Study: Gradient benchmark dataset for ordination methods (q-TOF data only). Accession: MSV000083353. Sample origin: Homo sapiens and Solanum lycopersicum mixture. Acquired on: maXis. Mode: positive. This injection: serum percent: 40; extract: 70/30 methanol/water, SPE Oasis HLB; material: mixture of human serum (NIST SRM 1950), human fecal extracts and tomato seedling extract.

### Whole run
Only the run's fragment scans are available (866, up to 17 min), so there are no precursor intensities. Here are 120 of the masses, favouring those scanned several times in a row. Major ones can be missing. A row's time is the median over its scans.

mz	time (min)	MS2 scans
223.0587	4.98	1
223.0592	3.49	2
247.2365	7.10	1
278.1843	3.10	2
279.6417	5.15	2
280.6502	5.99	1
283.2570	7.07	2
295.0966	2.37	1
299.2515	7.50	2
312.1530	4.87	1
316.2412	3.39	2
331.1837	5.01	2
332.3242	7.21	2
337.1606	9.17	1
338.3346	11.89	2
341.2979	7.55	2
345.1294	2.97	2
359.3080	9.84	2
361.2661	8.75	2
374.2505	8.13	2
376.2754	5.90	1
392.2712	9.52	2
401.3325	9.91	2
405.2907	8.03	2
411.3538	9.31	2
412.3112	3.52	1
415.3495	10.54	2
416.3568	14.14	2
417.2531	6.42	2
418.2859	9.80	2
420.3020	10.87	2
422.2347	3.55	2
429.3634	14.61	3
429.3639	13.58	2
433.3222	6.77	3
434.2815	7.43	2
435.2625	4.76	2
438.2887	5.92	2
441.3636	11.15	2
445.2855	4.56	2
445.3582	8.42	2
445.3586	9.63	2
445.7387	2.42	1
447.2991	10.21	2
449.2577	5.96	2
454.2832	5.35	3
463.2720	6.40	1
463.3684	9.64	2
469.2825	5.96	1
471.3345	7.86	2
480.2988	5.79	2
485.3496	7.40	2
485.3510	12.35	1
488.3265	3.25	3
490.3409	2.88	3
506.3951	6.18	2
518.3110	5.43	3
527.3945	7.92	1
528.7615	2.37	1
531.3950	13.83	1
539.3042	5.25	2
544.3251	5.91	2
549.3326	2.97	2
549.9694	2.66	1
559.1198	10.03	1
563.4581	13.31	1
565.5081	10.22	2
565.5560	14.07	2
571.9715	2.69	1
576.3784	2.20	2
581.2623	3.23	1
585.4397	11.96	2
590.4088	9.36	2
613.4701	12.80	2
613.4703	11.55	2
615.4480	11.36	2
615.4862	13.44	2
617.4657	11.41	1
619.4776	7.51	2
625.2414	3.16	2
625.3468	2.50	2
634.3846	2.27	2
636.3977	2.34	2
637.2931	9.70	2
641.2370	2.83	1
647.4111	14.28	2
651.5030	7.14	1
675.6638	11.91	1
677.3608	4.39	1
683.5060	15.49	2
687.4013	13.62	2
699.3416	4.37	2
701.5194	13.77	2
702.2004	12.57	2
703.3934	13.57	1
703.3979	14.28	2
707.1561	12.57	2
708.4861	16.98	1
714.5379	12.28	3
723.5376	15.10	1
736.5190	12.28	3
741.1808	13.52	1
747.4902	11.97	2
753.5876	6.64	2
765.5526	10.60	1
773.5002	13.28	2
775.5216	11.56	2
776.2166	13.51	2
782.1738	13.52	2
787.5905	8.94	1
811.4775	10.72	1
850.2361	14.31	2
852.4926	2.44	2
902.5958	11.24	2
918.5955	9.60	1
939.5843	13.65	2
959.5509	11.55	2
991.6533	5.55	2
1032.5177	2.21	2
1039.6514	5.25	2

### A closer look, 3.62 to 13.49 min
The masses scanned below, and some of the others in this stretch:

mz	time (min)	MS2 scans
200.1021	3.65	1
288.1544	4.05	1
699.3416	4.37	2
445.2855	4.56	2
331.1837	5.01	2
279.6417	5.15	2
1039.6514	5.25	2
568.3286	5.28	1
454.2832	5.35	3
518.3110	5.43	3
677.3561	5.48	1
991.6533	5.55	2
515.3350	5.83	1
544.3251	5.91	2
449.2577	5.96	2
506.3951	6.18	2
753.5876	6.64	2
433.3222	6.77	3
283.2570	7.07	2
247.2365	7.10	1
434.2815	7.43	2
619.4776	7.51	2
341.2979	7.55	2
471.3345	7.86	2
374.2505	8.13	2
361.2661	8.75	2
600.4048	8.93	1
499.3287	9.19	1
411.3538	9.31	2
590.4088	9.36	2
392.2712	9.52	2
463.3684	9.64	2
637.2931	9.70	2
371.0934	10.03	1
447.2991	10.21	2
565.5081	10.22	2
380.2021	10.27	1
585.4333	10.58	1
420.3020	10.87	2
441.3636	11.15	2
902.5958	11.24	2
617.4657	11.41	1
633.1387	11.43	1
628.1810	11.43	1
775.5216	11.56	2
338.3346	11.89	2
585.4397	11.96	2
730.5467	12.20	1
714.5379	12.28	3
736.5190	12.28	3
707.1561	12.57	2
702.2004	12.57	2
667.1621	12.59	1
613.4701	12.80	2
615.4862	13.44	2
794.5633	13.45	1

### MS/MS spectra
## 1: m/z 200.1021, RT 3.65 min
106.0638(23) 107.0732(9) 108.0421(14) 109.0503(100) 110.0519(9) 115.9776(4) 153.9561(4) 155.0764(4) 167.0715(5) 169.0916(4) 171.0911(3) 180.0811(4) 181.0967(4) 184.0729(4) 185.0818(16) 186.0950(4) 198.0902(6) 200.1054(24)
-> Likely formula C8H13N3O3 ([M+H]+, ion C8H14N3O3+). Estimated probability 0.71.
Annotated peaks:
- 106.0638 = C7H8N+ (loss of CH6N2O3)

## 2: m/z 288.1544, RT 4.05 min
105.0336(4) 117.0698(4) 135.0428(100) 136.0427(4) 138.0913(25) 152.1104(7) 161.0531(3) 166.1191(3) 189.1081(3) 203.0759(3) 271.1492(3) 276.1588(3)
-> Tentative composition C15H23NNaO3+. A better scan would help confirm this. Estimated probability 0.65.
Annotated peaks:
- 117.0698 = C9H9+
- 138.0913 = C8H12NO+

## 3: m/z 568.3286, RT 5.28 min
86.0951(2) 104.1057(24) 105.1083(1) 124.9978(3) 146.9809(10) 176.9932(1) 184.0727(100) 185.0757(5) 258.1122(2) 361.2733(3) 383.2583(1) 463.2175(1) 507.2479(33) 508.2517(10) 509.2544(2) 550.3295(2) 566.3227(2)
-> Tentatively the lipid PC 18:1;O2 (C26H50NO10P, [M+H]+). A better scan would help confirm this. Estimated probability 0.77.
Annotated peaks:
- 104.1057 = C5H14NO+
- 184.0727 = C5H15NO4P+

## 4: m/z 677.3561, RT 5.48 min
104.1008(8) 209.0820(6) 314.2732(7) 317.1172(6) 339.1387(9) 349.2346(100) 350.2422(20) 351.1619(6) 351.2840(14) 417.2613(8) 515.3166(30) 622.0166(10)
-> Tentative composition C40H50N2NaO6+. This ion alone may not settle the call. Estimated probability 0.50.
Annotated peaks:
- 209.0820 = C11H13O4+

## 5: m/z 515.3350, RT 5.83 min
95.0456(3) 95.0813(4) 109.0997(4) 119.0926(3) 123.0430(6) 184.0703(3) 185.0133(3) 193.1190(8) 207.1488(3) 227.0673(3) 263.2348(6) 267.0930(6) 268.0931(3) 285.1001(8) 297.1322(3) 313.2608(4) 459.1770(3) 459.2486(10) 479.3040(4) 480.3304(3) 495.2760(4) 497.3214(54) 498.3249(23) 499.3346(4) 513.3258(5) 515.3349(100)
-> Tentative composition C29H48NaO6+. Estimated probability 0.52.
Annotated peaks:
- 95.0456 = C4H8NaO+
- 193.1190 = C10H18NaO2+
- 227.0673 = C12H12NaO3+
- 497.3214 = C29H46NaO5+ (loss of H2O)
- 515.3349 = precursor

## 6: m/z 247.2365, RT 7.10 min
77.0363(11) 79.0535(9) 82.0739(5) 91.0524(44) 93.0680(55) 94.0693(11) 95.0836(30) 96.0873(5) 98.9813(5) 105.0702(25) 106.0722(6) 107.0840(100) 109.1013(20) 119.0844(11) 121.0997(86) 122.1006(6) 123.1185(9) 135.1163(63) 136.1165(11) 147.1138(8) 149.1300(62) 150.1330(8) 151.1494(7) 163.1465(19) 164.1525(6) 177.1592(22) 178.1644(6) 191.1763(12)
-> Tentative composition C16H32Na+. Estimated probability 0.82.

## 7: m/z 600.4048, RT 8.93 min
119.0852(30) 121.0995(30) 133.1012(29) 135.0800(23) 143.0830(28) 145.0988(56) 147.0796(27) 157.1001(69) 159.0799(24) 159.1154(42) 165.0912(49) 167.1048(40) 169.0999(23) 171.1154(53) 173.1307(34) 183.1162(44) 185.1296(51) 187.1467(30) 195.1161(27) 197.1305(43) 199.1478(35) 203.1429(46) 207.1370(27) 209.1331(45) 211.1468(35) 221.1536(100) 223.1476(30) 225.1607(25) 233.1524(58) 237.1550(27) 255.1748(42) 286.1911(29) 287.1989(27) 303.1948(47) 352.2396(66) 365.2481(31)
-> Tentatively the lipid LPC 24:4 (C32H58NO7P, [M+H]+). A better scan would help confirm this. Estimated probability 0.55.
Annotated peaks:
- 119.0852 = C9H11+
- 121.0995 = C9H13+
- 133.1012 = C10H13+
- 135.0800 = C9H11O+
- 147.0796 = C10H11O+
- 157.1001 = C12H13+
- 159.0799 = C11H11O+
- 159.1154 = C12H15+
- 165.0912 = C10H13O2+
- 167.1048 = C10H15O2+
- 171.1154 = C13H15+
- 173.1307 = C13H17+
- 187.1467 = C14H19+
- 199.1478 = C15H19+
- 203.1429 = C14H19O+
- 207.1370 = C13H19O2+
- 209.1331 = C16H17+
- 221.1536 = C14H21O2+
- 225.1607 = C10H26O3P+
- 233.1524 = C15H21O2+
- 287.1989 = C19H27O2+
- 303.1948 = C19H27O3+

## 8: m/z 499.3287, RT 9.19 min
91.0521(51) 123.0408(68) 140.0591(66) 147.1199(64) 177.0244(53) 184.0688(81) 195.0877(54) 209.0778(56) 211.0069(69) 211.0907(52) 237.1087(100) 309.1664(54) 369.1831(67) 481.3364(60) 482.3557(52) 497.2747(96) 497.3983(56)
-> Tentative composition C24H50O8P+. What was isolated is the M+2 isotope of that ion.

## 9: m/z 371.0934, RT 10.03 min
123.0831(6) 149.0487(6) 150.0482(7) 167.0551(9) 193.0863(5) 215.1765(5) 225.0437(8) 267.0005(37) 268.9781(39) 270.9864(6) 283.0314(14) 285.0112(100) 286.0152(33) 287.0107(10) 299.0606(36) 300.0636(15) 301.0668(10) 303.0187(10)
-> Reads as siloxane background ion. Estimated probability 0.95.

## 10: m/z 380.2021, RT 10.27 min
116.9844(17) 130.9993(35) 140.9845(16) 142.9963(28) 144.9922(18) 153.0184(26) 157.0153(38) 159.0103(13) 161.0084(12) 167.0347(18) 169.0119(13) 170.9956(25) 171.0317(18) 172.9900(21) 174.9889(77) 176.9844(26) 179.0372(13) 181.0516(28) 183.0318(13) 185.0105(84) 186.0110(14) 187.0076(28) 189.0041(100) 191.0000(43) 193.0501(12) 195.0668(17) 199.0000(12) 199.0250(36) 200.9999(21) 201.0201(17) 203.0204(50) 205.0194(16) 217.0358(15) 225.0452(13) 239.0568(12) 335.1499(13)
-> Reads as metal adduct ion. Estimated probability 0.68.

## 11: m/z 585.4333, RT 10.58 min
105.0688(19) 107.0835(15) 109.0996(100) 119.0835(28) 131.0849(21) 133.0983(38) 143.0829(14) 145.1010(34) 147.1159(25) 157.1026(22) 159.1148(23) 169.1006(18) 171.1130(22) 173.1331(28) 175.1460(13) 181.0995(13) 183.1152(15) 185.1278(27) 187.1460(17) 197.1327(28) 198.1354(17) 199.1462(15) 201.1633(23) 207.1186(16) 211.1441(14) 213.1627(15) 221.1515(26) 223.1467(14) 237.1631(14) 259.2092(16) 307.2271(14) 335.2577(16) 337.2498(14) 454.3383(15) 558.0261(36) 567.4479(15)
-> Likely formula C40H56O3 ([M+H]+, ion C40H57O3+). Estimated probability 0.78. Class: Prenol lipids.
Annotated peaks:
- 105.0688 = C8H9+
- 109.0996 = C8H13+
- 131.0849 = C10H11+
- 145.1010 = C11H13+
- 147.1159 = C11H15+
- 157.1026 = C12H13+
- 169.1006 = C13H13+
- 173.1331 = C13H17+
- 175.1460 = C13H19+
- 181.0995 = C14H13+
- 183.1152 = C14H15+
- 187.1460 = C14H19+
- 197.1327 = C15H17+
- 199.1462 = C15H19+
- 201.1633 = C15H21+
- 207.1186 = C16H15+
- 213.1627 = C16H21+
- 221.1515 = C14H21O2+
- 223.1467 = C17H19+
- 237.1631 = C18H21+
- 307.2271 = C19H31O3+
- 335.2577 = C21H35O3+
- 337.2498 = C24H33O+
Possible structures for C40H56O3 [M+H]+ (probability):
- Antheraxanthin, CC(C=CC=C(C)C=CC1=C(C)CC(O)CC1(C)C)=CC=CC=C(C)C=CC=C(C)C=CC12OC1(C)CC(O)CC2(C)C (0.24)
- capsanthin, CC(C=CC=C(C)C=CC(=O)C1(C)CC(O)CC1(C)C)=CC=CC=C(C)C=CC=C(C)C=CC1=C(C)CC(O)CC1(C)C (0.21)
- CC(=O)CCCC(C)(C)C(=O)C=CC(C)=CC=CC(C)=CC=CC=C(C)C=CC=C(C)C=CC12OC1(C)CCCC2(C)C (0.04)
- none of these (0.51)

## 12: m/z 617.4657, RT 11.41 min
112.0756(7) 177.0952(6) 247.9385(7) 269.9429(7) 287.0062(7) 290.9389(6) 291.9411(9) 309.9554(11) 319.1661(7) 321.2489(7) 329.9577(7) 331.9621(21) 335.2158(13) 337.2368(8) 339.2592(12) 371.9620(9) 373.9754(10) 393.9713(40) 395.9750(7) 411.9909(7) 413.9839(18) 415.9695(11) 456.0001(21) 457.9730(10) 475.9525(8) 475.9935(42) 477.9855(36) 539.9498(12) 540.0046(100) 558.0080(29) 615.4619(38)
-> Tentative composition C36H64NaO6+. What was isolated is the M+2 isotope of that ion.

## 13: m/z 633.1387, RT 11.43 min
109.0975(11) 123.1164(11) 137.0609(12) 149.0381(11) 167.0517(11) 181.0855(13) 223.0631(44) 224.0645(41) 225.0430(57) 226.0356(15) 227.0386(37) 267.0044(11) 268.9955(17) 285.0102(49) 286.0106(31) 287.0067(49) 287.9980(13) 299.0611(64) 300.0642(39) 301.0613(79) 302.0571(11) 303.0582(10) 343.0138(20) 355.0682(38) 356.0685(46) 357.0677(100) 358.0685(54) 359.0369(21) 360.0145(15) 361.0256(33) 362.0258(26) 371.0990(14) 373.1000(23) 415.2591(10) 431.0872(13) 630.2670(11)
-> Tentative composition C27H30NaO16+. This ion alone may not settle the call. Estimated probability 0.89.
Annotated peaks:
- 123.1164 = C9H15+
- 137.0609 = C8H9O2+
- 227.0386 = C6H11O9+
- 285.0102 = C7H9O12+
- 303.0582 = C8H15O12+

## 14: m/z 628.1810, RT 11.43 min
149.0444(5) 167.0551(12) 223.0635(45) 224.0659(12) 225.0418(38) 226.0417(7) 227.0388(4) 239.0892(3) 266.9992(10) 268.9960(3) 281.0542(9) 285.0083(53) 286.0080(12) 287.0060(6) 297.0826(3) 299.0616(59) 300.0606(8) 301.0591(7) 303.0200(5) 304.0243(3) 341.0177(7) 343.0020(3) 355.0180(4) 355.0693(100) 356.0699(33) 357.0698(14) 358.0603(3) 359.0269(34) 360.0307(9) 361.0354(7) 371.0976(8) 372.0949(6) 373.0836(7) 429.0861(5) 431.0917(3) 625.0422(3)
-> Reads as siloxane background ion. Estimated probability 0.95.

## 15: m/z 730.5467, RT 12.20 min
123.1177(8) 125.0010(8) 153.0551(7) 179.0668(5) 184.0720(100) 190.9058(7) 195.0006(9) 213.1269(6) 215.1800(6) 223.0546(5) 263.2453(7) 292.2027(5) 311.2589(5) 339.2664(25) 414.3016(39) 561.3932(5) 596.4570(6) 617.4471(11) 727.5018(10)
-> Tentatively the lipid PC 32:2 (C40H76NO8P, [M+H]+). A better scan would help confirm this. Estimated probability 0.68.
Annotated peaks:
- 123.1177 = C9H15+
- 125.0010 = C2H6O4P+
- 153.0551 = C8H9O3+
- 184.0720 = C5H15NO4P+
- 215.1800 = C16H23+
- 311.2589 = C19H35O3+
- 414.3016 = C19H45NO6P+
- 561.3932 = C30H58O7P+
- 617.4471 = C34H66O7P+

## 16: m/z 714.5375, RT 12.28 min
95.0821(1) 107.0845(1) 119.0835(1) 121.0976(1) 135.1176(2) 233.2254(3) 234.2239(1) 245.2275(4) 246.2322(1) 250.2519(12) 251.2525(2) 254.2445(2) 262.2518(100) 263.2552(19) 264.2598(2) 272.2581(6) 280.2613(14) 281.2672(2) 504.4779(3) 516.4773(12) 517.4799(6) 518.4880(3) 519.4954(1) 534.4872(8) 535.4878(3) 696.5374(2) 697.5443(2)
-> Tentative composition C36H76NO12+. The call may need more than this one scan. Estimated probability 0.58.
Annotated peaks:
- 250.2519 = C17H32N+
- 262.2518 = C18H32N+
- 272.2581 = C16H34NO2+
- 280.2613 = C18H34NO+
- 516.4773 = C34H62NO2+
- 517.4799 = C31H65O5+
- 534.4872 = C34H64NO3+

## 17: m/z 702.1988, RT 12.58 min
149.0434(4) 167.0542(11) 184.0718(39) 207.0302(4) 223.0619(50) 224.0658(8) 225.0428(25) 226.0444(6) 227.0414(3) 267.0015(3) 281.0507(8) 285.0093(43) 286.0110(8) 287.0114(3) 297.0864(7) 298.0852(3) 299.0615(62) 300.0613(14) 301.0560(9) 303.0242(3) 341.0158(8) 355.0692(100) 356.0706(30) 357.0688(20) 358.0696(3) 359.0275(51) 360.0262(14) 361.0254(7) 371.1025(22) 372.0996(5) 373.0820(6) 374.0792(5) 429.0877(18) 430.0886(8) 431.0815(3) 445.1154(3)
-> Reads as siloxane background ion. Estimated probability 0.95.

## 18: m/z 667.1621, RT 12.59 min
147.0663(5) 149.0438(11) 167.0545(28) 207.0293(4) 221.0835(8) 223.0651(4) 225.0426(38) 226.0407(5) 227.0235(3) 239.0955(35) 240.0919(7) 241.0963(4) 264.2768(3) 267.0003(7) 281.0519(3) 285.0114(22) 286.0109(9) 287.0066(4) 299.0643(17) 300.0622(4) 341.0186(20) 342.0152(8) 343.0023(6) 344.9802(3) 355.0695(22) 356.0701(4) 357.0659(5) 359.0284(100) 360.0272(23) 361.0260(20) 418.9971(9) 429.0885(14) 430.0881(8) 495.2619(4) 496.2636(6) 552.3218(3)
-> Reads as siloxane background ion. Estimated probability 0.95.

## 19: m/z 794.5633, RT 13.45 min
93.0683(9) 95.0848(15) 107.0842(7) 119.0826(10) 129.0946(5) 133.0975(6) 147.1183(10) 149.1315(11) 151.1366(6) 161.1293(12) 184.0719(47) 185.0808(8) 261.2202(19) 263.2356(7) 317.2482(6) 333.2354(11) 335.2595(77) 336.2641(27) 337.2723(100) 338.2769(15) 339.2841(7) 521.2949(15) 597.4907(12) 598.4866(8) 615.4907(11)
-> Tentative composition C45H81NO8P+. Estimated probability 0.73.
Annotated peaks:
- 93.0683 = C7H9+
- 95.0848 = C7H11+
- 107.0842 = C8H11+
- 147.1183 = C11H15+
- 149.1315 = C11H17+
- 184.0719 = C5H15NO4P+
- 185.0808 = C9H13O4+
- 261.2202 = C18H29O+
- 263.2356 = C18H31O+
- 317.2482 = C21H33O2+
- 335.2595 = C21H35O3+
- 337.2723 = C21H37O3+

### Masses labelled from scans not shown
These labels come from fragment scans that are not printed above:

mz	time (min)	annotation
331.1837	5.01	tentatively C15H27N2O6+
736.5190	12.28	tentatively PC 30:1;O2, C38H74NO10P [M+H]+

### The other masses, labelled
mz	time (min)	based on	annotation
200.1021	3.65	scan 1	probably C8H13N3O3 [M+H]+
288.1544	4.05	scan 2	tentatively C15H23NNaO3+
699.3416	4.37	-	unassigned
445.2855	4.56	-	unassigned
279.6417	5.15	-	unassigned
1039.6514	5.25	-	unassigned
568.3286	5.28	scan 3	tentatively PC 18:1;O2, C26H50NO10P [M+H]+
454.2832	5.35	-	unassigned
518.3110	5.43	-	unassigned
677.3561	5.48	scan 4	tentatively C40H50N2NaO6+
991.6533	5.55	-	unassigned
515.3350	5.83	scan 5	tentatively C29H48NaO6+
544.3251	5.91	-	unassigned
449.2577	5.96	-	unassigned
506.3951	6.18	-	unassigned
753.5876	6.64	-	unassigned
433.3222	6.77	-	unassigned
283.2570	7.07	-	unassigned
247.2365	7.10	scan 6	tentatively C16H32Na+
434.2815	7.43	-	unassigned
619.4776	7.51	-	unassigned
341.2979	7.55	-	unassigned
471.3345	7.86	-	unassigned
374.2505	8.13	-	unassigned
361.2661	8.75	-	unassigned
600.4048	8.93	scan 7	tentatively LPC 24:4, C32H58NO7P [M+H]+
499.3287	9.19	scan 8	perhaps an isotope peak of C24H50O8P+
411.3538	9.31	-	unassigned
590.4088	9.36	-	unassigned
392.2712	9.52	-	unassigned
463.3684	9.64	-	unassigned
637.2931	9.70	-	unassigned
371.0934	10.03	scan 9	probably a siloxane background ion
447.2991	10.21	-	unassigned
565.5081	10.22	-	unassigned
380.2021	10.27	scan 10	probably a metal adduct ion
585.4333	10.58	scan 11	probably C40H56O3 [M+H]+
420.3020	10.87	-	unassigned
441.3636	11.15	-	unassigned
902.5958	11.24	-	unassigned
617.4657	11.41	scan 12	perhaps an isotope peak of C36H64NaO6+
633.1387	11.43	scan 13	tentatively C27H30NaO16+
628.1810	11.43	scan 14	probably a siloxane background ion
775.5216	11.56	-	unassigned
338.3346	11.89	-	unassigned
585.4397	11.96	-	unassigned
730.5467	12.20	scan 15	tentatively PC 32:2, C40H76NO8P [M+H]+
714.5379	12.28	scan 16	tentatively C36H76NO12+
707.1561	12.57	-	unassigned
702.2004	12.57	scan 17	probably a siloxane background ion
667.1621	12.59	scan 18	probably a siloxane background ion
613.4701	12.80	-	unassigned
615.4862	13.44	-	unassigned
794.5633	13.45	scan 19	tentatively C45H81NO8P+